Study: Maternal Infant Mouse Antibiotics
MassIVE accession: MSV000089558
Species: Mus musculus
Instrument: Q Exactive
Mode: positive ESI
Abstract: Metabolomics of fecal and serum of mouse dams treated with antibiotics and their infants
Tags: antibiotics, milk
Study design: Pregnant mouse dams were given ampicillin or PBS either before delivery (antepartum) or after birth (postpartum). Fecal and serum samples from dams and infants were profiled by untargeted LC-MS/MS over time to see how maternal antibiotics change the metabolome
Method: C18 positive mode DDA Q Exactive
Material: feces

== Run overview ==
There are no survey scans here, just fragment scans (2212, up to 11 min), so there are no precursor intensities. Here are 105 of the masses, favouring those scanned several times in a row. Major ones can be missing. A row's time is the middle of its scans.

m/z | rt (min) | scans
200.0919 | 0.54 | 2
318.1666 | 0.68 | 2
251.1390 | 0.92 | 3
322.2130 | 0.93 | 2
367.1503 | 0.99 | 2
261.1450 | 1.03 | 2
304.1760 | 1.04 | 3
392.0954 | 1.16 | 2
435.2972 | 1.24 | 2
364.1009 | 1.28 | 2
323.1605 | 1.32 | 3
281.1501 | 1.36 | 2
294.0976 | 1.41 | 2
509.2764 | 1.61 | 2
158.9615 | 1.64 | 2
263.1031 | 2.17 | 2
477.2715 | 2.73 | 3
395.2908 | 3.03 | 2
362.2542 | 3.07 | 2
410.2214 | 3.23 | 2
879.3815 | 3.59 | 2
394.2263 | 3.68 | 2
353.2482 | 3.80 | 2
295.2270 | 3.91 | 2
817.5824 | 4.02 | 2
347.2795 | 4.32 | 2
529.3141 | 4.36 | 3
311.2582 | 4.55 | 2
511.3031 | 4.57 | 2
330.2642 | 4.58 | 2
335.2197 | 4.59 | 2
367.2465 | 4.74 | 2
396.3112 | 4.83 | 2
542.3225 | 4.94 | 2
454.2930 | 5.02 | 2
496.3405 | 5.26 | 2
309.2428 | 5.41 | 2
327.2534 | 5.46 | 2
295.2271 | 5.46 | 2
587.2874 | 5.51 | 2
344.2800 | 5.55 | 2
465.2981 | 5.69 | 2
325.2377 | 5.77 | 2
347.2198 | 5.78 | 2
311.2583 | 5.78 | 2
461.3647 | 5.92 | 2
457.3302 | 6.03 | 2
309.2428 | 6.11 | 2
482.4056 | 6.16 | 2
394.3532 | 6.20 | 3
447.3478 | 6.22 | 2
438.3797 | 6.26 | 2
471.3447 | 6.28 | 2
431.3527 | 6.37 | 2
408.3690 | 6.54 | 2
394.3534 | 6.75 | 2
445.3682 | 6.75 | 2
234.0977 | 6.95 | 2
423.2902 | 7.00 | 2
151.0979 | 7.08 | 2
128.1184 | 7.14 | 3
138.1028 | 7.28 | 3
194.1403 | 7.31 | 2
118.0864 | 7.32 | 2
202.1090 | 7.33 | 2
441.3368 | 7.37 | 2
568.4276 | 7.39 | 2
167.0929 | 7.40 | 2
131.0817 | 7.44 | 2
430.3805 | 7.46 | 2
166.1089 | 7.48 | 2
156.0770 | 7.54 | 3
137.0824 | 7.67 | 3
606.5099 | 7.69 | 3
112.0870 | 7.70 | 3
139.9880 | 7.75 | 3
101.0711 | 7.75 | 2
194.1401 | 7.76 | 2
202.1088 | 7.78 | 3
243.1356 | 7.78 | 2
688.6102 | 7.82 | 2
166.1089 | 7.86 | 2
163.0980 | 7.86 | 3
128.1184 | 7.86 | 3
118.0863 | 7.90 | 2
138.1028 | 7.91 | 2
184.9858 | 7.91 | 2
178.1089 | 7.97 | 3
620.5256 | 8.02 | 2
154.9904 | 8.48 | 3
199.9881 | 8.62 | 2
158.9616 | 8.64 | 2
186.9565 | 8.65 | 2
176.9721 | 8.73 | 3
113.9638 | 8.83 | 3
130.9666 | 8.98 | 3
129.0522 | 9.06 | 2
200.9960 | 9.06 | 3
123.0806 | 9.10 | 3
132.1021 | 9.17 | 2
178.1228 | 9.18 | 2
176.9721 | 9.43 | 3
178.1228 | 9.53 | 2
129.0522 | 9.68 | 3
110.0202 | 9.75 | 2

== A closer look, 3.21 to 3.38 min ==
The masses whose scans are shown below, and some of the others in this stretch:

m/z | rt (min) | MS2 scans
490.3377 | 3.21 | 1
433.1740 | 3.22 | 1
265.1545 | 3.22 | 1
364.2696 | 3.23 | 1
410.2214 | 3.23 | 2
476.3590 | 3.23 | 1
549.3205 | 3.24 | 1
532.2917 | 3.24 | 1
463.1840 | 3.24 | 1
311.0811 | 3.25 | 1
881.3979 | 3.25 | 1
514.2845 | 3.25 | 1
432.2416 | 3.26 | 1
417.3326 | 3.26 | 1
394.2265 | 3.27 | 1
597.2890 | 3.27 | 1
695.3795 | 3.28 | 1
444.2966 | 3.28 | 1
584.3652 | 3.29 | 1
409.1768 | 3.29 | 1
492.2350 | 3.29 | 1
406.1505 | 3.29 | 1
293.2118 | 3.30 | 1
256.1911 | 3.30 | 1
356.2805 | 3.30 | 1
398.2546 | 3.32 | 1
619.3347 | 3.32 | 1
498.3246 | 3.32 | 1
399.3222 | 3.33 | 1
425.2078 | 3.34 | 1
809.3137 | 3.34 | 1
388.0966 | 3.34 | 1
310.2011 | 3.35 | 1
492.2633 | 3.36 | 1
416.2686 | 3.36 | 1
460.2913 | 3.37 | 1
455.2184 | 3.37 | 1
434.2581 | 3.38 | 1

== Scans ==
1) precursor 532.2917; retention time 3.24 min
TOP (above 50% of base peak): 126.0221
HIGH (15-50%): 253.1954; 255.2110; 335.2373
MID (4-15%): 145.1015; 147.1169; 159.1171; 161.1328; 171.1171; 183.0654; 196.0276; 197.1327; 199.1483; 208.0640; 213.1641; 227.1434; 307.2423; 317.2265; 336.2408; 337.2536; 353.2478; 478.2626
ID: Small ions: 171.1171 C13H15+, 161.1328 C12H17+, 159.1171 C12H15+, 147.1169 C11H15+, 145.1015 C11H13+.

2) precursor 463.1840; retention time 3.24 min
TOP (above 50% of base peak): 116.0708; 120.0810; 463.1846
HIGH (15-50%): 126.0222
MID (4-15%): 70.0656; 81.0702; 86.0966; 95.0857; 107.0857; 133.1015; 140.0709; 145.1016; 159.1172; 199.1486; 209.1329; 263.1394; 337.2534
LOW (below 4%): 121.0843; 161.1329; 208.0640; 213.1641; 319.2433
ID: [M+Na]+ of C24H28N2O6, probably Diferuloyl putrescine, COc1cc(C=CC(=O)NCCCCNC(=O)C=Cc2ccc(O)c(OC)c2)ccc1O. Class: Cinnamic acids and derivatives. Another ion of the same compound would help confirm this.
Peaks: 70.0656: C4H8N+ | 81.0702: C6H9+ | 86.0966: C5H12N+ | 95.0857: C7H11+ | 107.0857: C8H11+ | 116.0708: C5H10NO2+ | 120.0810: C8H10N+ | 133.1015: C10H13+ | 140.0709: C7H10NO2+ | 145.1016: C11H13+ | 159.1172: C12H15+ | 161.1329: C12H17+ | 199.1486: C15H19+ | 209.1329: C16H17+ | 213.1641: C16H21+ | 263.1394: C14H19N2O3+ from *NCCCCNC(=O)C=Cc1ccc(O)c(OC)c1 | 463.1846: precursor

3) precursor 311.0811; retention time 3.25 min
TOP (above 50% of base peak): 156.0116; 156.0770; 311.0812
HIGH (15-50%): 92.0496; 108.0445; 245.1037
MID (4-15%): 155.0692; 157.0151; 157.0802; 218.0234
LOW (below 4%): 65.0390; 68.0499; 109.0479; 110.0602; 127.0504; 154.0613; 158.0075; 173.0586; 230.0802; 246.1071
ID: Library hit: Sulfadimethoxine; C12H14N4O4S; [M+H]+; COc1cc(NS(=O)(=O)c2ccc(N)cc2)nc(OC)n1. The spectrum does not separate it from Sulfadoxine (COc1ncnc(NS(=O)(=O)c2ccc(N)cc2)c1OC). (Benzenoids / Benzene and substituted derivatives).
Peaks: 65.0390: C5H5+ | 92.0496: C6H6N+ | 108.0445: C6H6NO+ | 110.0602: C6H8NO+ | 127.0504: C5H7N2O2+ | 154.0613: C6H8N3O2+ | 156.0116: C6H6NO2S+ | 156.0770: C6H10N3O2+ | 218.0234: C6H8N3O4S+ loss of C6H7N | 245.1037: C12H13N4O2+ loss of H2O2S | 311.0812: precursor

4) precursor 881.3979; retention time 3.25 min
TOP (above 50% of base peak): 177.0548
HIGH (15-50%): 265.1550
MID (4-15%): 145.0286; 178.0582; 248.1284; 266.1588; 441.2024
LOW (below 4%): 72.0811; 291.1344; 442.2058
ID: Ion formula C48H57N4O12+; adduct and structure open. Class: Cinnamic acids and derivatives.
Peaks: 145.0286: C9H5O2+ | 177.0548: C10H9O3+ | 248.1284: C14H18NO3+ | 265.1550: C14H21N2O3+ | 441.2024: C24H29N2O6+

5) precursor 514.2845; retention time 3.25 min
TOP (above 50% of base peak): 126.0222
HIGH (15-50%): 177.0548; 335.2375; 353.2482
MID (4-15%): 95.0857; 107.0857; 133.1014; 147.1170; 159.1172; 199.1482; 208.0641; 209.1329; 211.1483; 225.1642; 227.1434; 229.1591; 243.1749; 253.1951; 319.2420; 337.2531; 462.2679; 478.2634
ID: Likely formula C26H43NO7S ([M+H]+, ion C26H44NO7S+). Class: Steroids and steroid derivatives.
Peaks: 95.0857: C7H11+ | 107.0857: C8H11+ | 126.0222: C2H8NO3S+ | 133.1014: C10H13+ | 147.1170: C11H15+ | 159.1172: C12H15+ | 177.0548: C10H9O3+ | 199.1482: C15H19+ | 208.0641: C7H14NO4S+ | 209.1329: C16H17+ | 211.1483: C16H19+ | 225.1642: C17H21+ | 227.1434: C16H19O+ | 229.1591: C16H21O+ | 243.1749: C17H23O+ | 253.1951: C19H25+ | 319.2420: C24H31+ | 335.2375: C24H31O+ | 337.2531: C24H33O+ | 353.2482: C24H33O2+ | 478.2634: C26H40NO5S+ loss of 2 H2O
Candidates for C26H43NO7S [M+H]+, with the chance of each: 11% 7-oxo-taurodeoxycholate, CC(CCC(=O)NCCS(=O)(=O)O)C1CCC2C3C(=O)CC4CC(O)CCC4(C)C3CC(O)C12C | 6% CC(CCC(=O)NCCS(=O)(=O)O)C1CCC2C3C(=O)C(O)C4CC(O)CCC4(C)C3CCC12C (in silico) | 83% other

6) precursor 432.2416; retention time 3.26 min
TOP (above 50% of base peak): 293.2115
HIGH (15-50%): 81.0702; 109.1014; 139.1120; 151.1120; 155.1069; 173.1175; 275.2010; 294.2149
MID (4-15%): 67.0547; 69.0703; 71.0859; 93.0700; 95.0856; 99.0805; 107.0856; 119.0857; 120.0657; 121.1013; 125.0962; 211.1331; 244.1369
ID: Best ion formula, uncertain: C21H38NO6S+.
Peaks: 67.0547: C5H7+ | 69.0703: C5H9+ | 71.0859: C5H11+ | 81.0702: C6H9+ | 93.0700: C7H9+ | 95.0856: C7H11+ | 99.0805: C6H11O+ | 107.0856: C8H11+ | 109.1014: C8H13+ | 119.0857: C9H11+ | 120.0657: C4H10NO3+ | 125.0962: C8H13O+ | 139.1120: C9H15O+ | 151.1120: C10H15O+ | 155.1069: C9H15O2+ | 173.1175: C9H17O3+ | 211.1331: C12H19O3+ | 244.1369: C12H22NO2S+ | 275.2010: C18H27O2+ | 293.2115: C18H29O3+

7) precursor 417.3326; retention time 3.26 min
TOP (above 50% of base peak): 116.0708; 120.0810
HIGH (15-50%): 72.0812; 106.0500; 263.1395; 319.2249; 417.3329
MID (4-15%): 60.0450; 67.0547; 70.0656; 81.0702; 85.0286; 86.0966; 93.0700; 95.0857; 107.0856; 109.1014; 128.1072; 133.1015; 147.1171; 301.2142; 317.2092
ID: Ion formula C22H45N2O5+; adduct and structure open. A better scan would help confirm this.
Peaks: 60.0450: C2H6NO+ | 67.0547: C5H7+ | 70.0656: C4H8N+ | 72.0812: C4H10N+ | 81.0702: C6H9+ | 85.0286: C4H5O2+ | 86.0966: C5H12N+ | 93.0700: C7H9+ | 95.0857: C7H11+ | 106.0500: C3H8NO3+ | 107.0856: C8H11+ | 109.1014: C8H13+ | 116.0708: C5H10NO2+ | 120.0810: C8H10N+ | 128.1072: C7H14NO+ | 133.1015: C10H13+ | 147.1171: C11H15+ | 417.3329: precursor

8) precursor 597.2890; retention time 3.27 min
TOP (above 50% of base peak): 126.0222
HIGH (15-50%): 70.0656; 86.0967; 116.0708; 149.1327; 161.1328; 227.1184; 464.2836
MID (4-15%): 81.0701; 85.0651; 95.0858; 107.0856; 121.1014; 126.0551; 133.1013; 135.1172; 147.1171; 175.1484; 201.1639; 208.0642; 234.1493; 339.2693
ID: [M+NH4]+ of C26H45NO9S2; probably Taurochenodeoxycholic acid 3-sulfate, CC(CCC(=O)NCCS(=O)(=O)O)C1CCC2C3C(O)CC4CC(OS(=O)(=O)O)CCC4(C)C3CCC12C or a near isomer. Class: Steroids and steroid derivatives.
Peaks: 70.0656: C4H8N+ | 81.0701: C6H9+ | 85.0651: C5H9O+ | 86.0967: C5H12N+ | 95.0858: C7H11+ | 107.0856: C8H11+ | 116.0708: C5H10NO2+ | 126.0222: C2H8NO3S+ | 126.0551: C6H8NO2+ | 133.1013: C10H13+ | 135.1172: C10H15+ | 147.1171: C11H15+ | 149.1327: C11H17+ | 161.1328: C12H17+ | 175.1484: C13H19+ | 201.1639: C15H21+ | 208.0642: C7H14NO4S+ | 227.1184: C14H15N2O+ | 234.1493: C14H20NO2+ | 339.2693: C24H35O+
Candidates for C26H45NO9S2 [M+NH4]+, with the chance of each: 36% Taurochenodeoxycholic acid 3-sulfate, CC(CCC(=O)NCCS(=O)(=O)O)C1CCC2C3C(O)CC4CC(OS(=O)(=O)O)CCC4(C)C3CCC12C | 13% Taurochenodeoxycholic acid 7-sulfate, CC(CCC(=O)NCCS(=O)(=O)O)C1CCC2C3C(OS(=O)(=O)O)CC4CC(O)CCC4(C)C3CCC12C | 5% taurodeoxycholic acid 3-sulfate, CC(CCC(=O)NCCS(=O)(=O)O)C1CCC2C3CCC4CC(OS(=O)(=O)O)CCC4(C)C3CC(O)C12C | 46% other

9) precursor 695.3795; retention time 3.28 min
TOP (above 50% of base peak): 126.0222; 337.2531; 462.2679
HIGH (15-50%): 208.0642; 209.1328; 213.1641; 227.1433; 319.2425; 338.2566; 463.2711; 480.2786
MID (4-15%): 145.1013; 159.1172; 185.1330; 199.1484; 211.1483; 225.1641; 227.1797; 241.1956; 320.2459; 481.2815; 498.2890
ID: Ion formula C32H59N2O12S+; adduct and structure open.
Peaks: 126.0222: C2H8NO3S+ | 145.1013: C11H13+ | 159.1172: C12H15+ | 185.1330: C14H17+ | 199.1484: C15H19+ | 208.0642: C7H14NO4S+ | 211.1483: C16H19+ | 213.1641: C16H21+ | 225.1641: C17H21+ | 227.1433: C16H19O+ | 227.1797: C17H23+ | 241.1956: C18H25+ | 498.2890: C26H44NO6S+

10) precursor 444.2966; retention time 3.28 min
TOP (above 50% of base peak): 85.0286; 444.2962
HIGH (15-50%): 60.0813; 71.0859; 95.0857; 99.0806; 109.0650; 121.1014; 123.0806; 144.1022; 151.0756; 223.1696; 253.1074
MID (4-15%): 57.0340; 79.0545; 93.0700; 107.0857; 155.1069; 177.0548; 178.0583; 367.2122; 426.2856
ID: Likely formula C23H41NO7 ([M+H]+, ion C23H42NO7+).
Peaks: 57.0340: C3H5O+ | 60.0813: C3H10N+ | 71.0859: C5H11+ | 79.0545: C6H7+ | 85.0286: C4H5O2+ | 93.0700: C7H9+ | 95.0857: C7H11+ | 99.0806: C6H11O+ | 107.0857: C8H11+ | 109.0650: C7H9O+ | 123.0806: C8H11O+ | 144.1022: C7H14NO2+ | 151.0756: C9H11O2+ | 155.1069: C9H15O2+ | 177.0548: C10H9O3+ | 223.1696: C14H23O2+ | 367.2122: C20H31O6+ | 426.2856: C23H40NO6+ loss of H2O | 444.2962: precursor

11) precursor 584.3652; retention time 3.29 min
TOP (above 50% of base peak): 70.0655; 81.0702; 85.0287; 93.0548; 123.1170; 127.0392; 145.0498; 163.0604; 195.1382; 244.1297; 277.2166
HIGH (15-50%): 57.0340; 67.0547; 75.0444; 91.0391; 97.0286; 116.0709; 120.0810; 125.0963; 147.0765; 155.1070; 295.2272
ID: Best ion formula, uncertain: C27H54NO12+.
Peaks: 57.0340: C3H5O+ | 67.0547: C5H7+ | 75.0444: C3H7O2+ | 81.0702: C6H9+ | 85.0287: C4H5O2+ | 91.0391: C3H7O3+ | 93.0548: C3H9O3+ | 97.0286: C5H5O2+ | 123.1170: C9H15+ | 125.0963: C8H13O+ | 127.0392: C6H7O3+ | 145.0498: C6H9O4+ | 155.1070: C9H15O2+ | 163.0604: C6H11O5+ | 195.1382: C12H19O2+ | 277.2166: C18H29O2+ | 295.2272: C18H31O3+

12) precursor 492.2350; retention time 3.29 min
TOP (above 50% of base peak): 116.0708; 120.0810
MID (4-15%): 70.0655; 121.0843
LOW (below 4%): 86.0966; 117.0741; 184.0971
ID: Ion formula C24H34N3O8+; adduct and structure open. Class: Carboxylic acids and derivatives.
Peaks: 70.0655: C4H8N+ | 116.0708: C5H10NO2+ | 120.0810: C8H10N+

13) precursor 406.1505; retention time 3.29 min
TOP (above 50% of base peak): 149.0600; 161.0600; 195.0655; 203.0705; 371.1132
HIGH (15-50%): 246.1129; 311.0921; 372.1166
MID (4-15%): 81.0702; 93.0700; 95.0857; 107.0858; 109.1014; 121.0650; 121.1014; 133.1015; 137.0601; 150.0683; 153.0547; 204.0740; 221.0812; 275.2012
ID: Ion formula C20H24NO8+; adduct and structure open.
Peaks: 81.0702: C6H9+ | 93.0700: C7H9+ | 95.0857: C7H11+ | 107.0858: C8H11+ | 109.1014: C8H13+ | 121.0650: C8H9O+ | 133.1015: C10H13+ | 137.0601: C8H9O2+ | 149.0600: C9H9O2+ | 153.0547: C8H9O3+ | 161.0600: C10H9O2+ | 195.0655: C10H11O4+ | 203.0705: C12H11O3+ | 221.0812: C12H13O4+ | 246.1129: C14H16NO3+ | 311.0921: C18H15O5+ | 371.1132: C20H19O7+ loss of H2O + NH3

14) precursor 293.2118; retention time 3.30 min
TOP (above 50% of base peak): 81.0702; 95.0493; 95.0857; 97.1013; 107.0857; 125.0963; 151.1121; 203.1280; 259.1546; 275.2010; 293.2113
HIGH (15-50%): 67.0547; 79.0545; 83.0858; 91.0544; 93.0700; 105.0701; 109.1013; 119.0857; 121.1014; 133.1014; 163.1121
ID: Ion formula C18H29O3+; adduct and structure open.
Peaks: 67.0547: C5H7+ | 79.0545: C6H7+ | 81.0702: C6H9+ | 83.0858: C6H11+ | 91.0544: C7H7+ | 93.0700: C7H9+ | 95.0493: C6H7O+ | 95.0857: C7H11+ | 97.1013: C7H13+ | 105.0701: C8H9+ | 107.0857: C8H11+ | 109.1013: C8H13+ | 119.0857: C9H11+ | 125.0963: C8H13O+ | 133.1014: C10H13+ | 151.1121: C10H15O+ | 163.1121: C11H15O+ | 275.2010: C18H27O2+ loss of H2O | 293.2113: precursor

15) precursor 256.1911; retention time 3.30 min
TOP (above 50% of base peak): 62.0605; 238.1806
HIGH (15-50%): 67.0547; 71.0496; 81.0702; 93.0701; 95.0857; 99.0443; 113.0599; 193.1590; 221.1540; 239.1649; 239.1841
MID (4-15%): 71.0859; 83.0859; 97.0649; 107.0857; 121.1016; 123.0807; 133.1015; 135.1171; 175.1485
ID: Ion formula C14H26NO3+; adduct and structure open.
Peaks: 62.0605: C2H8NO+ | 67.0547: C5H7+ | 71.0496: C4H7O+ | 71.0859: C5H11+ | 81.0702: C6H9+ | 83.0859: C6H11+ | 93.0701: C7H9+ | 95.0857: C7H11+ | 97.0649: C6H9O+ | 99.0443: C5H7O2+ | 107.0857: C8H11+ | 113.0599: C6H9O2+ | 123.0807: C8H11O+ | 133.1015: C10H13+ | 135.1171: C10H15+ | 175.1485: C13H19+ | 193.1590: C13H21O+ loss of CH5NO2 | 221.1540: C14H21O2+ loss of H2O + NH3 | 238.1806: C14H24NO2+ loss of H2O | 239.1649: C14H23O3+ loss of NH3

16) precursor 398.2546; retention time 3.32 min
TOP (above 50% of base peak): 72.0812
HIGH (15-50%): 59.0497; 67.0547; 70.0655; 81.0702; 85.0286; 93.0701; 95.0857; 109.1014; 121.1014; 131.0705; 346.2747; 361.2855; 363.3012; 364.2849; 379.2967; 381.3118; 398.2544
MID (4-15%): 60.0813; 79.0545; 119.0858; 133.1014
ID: Likely formula C21H35NO6 ([M+H]+, ion C21H36NO6+).
Peaks: 59.0497: C3H7O+ | 60.0813: C3H10N+ | 67.0547: C5H7+ | 70.0655: C4H8N+ | 72.0812: C4H10N+ | 79.0545: C6H7+ | 81.0702: C6H9+ | 85.0286: C4H5O2+ | 93.0701: C7H9+ | 95.0857: C7H11+ | 109.1014: C8H13+ | 119.0858: C9H11+ | 131.0705: C6H11O3+ | 133.1014: C10H13+ | 398.2544: precursor

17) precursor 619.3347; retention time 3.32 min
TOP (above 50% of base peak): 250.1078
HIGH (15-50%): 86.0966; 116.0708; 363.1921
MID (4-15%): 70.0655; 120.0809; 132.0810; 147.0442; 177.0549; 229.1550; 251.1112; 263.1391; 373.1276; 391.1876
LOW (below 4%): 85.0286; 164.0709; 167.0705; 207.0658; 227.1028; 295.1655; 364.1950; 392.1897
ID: Small ions: 132.0810 C9H10N+, 120.0809 C8H10N+, 116.0708 C5H10NO2+, 86.0966 C5H12N+, 70.0655 C4H8N+. Candidate ion formulas, none certain: C31H47N4O9+ 0.17.

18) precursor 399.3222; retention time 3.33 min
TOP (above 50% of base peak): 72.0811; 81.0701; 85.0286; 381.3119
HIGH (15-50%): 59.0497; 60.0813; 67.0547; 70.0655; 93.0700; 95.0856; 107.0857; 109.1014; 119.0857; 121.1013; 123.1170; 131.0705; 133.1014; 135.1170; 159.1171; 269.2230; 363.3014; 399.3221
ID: Likely formula C22H42N2O4 ([M+H]+, ion C22H43N2O4+).
Peaks: 59.0497: C3H7O+ | 60.0813: C3H10N+ | 67.0547: C5H7+ | 70.0655: C4H8N+ | 72.0811: C4H10N+ | 81.0701: C6H9+ | 85.0286: C4H5O2+ | 93.0700: C7H9+ | 95.0856: C7H11+ | 107.0857: C8H11+ | 109.1014: C8H13+ | 119.0857: C9H11+ | 123.1170: C9H15+ | 131.0705: C6H11O3+ | 133.1014: C10H13+ | 135.1170: C10H15+ | 159.1171: C12H15+ | 269.2230: C15H29N2O2+ | 363.3014: C22H39N2O2+ loss of 2 H2O | 381.3119: C22H41N2O3+ loss of H2O | 399.3221: precursor

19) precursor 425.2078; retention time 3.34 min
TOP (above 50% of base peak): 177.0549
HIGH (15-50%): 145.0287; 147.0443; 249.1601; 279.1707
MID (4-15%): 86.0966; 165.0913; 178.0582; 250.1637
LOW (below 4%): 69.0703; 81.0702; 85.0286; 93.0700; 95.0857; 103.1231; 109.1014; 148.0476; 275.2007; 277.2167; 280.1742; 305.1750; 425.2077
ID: Likely formula C24H28N2O5 ([M+H]+, ion C24H29N2O5+). Class: Cinnamic acids and derivatives.
Peaks: 86.0966: C5H12N+ | 145.0287: C9H5O2+ | 147.0443: C9H7O2+ | 165.0913: C10H13O2+ | 177.0549: C10H9O3+ | 249.1601: C14H21N2O2+ | 279.1707: C15H23N2O3+ | 425.2077: precursor
Candidates for C24H28N2O5 [M+H]+, with the chance of each: 22% COc1cc(C=CC(=O)NCCCCCNC(=O)C=Cc2ccc(O)cc2)ccc1O (in silico) | 78% other

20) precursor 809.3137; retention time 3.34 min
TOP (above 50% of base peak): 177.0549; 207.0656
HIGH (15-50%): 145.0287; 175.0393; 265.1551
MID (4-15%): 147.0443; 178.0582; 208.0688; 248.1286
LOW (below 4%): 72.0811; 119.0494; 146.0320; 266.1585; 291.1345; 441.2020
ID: Best ion formula, uncertain: C41H49N2O15+.
Peaks: 145.0287: C9H5O2+ | 147.0443: C9H7O2+ | 175.0393: C10H7O3+ | 177.0549: C10H9O3+ | 207.0656: C11H11O4+ | 248.1286: C14H18NO3+ | 265.1551: C14H21N2O3+

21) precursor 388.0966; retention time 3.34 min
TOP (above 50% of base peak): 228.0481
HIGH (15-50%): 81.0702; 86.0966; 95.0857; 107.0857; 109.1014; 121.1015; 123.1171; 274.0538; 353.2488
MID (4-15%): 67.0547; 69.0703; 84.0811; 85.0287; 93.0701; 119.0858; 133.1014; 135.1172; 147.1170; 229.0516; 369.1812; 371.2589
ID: Candidate ion formulas, none certain: C18H18N3O5S+ 0.81. The first would be C18H17N3O5S as [M+H]+. Under C18H18N3O5S+: fragments: 274.0538 C14H12NO3S+, 228.0481 C13H10NOS+, 133.1014 C10H13+, 119.0858 C9H11+, 109.1014 C8H13+, 107.0857 C8H11+, 95.0857 C7H11+, 93.0701 C7H9+, 85.0287 C4H5O2+, 84.0811 C5H10N+, 81.0702 C6H9+, 69.0703 C5H9+, 67.0547 C5H7+.

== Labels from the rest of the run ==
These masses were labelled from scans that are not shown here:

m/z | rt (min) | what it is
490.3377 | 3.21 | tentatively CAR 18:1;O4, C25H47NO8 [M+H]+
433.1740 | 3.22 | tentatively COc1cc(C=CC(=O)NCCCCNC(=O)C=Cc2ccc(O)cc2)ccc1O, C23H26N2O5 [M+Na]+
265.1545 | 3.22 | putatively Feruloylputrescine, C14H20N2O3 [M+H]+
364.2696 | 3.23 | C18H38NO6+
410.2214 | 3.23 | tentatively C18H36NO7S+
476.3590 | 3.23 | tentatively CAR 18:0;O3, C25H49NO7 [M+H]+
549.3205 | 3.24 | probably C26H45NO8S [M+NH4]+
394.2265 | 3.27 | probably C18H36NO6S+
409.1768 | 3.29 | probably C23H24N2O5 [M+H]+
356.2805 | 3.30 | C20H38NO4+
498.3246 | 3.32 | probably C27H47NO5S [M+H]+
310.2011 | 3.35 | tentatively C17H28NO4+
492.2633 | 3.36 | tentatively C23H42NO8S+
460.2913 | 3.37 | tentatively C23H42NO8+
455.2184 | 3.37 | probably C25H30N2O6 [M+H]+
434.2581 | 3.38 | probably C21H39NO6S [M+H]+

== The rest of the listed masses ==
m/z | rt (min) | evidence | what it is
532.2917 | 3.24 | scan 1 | unknown
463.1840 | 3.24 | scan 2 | likely Diferuloyl putrescine, C24H28N2O6 [M+Na]+
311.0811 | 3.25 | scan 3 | putatively Sulfadimethoxine or an isomer, C12H14N4O4S [M+H]+, often an added standard
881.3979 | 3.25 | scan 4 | C48H57N4O12+
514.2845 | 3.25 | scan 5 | probably C26H43NO7S [M+H]+
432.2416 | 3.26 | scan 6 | tentatively C21H38NO6S+
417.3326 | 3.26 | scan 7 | probably C22H45N2O5+
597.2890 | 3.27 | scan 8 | likely Taurochenodeoxycholic acid 3-sulfate or an isomer, C26H45NO9S2 [M+NH4]+
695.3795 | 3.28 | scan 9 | C32H59N2O12S+
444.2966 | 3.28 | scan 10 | probably C23H41NO7 [M+H]+
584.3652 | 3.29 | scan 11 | tentatively C27H54NO12+
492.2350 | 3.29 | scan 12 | C24H34N3O8+
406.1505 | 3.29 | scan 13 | C20H24NO8+
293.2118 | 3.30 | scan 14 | C18H29O3+
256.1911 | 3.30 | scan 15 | C14H26NO3+
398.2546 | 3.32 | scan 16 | probably C21H35NO6 [M+H]+
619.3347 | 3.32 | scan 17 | unknown
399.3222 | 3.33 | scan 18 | probably C22H42N2O4 [M+H]+
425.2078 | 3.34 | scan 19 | probably C24H28N2O5 [M+H]+
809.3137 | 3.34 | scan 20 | tentatively C41H49N2O15+
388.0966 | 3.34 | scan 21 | unknown
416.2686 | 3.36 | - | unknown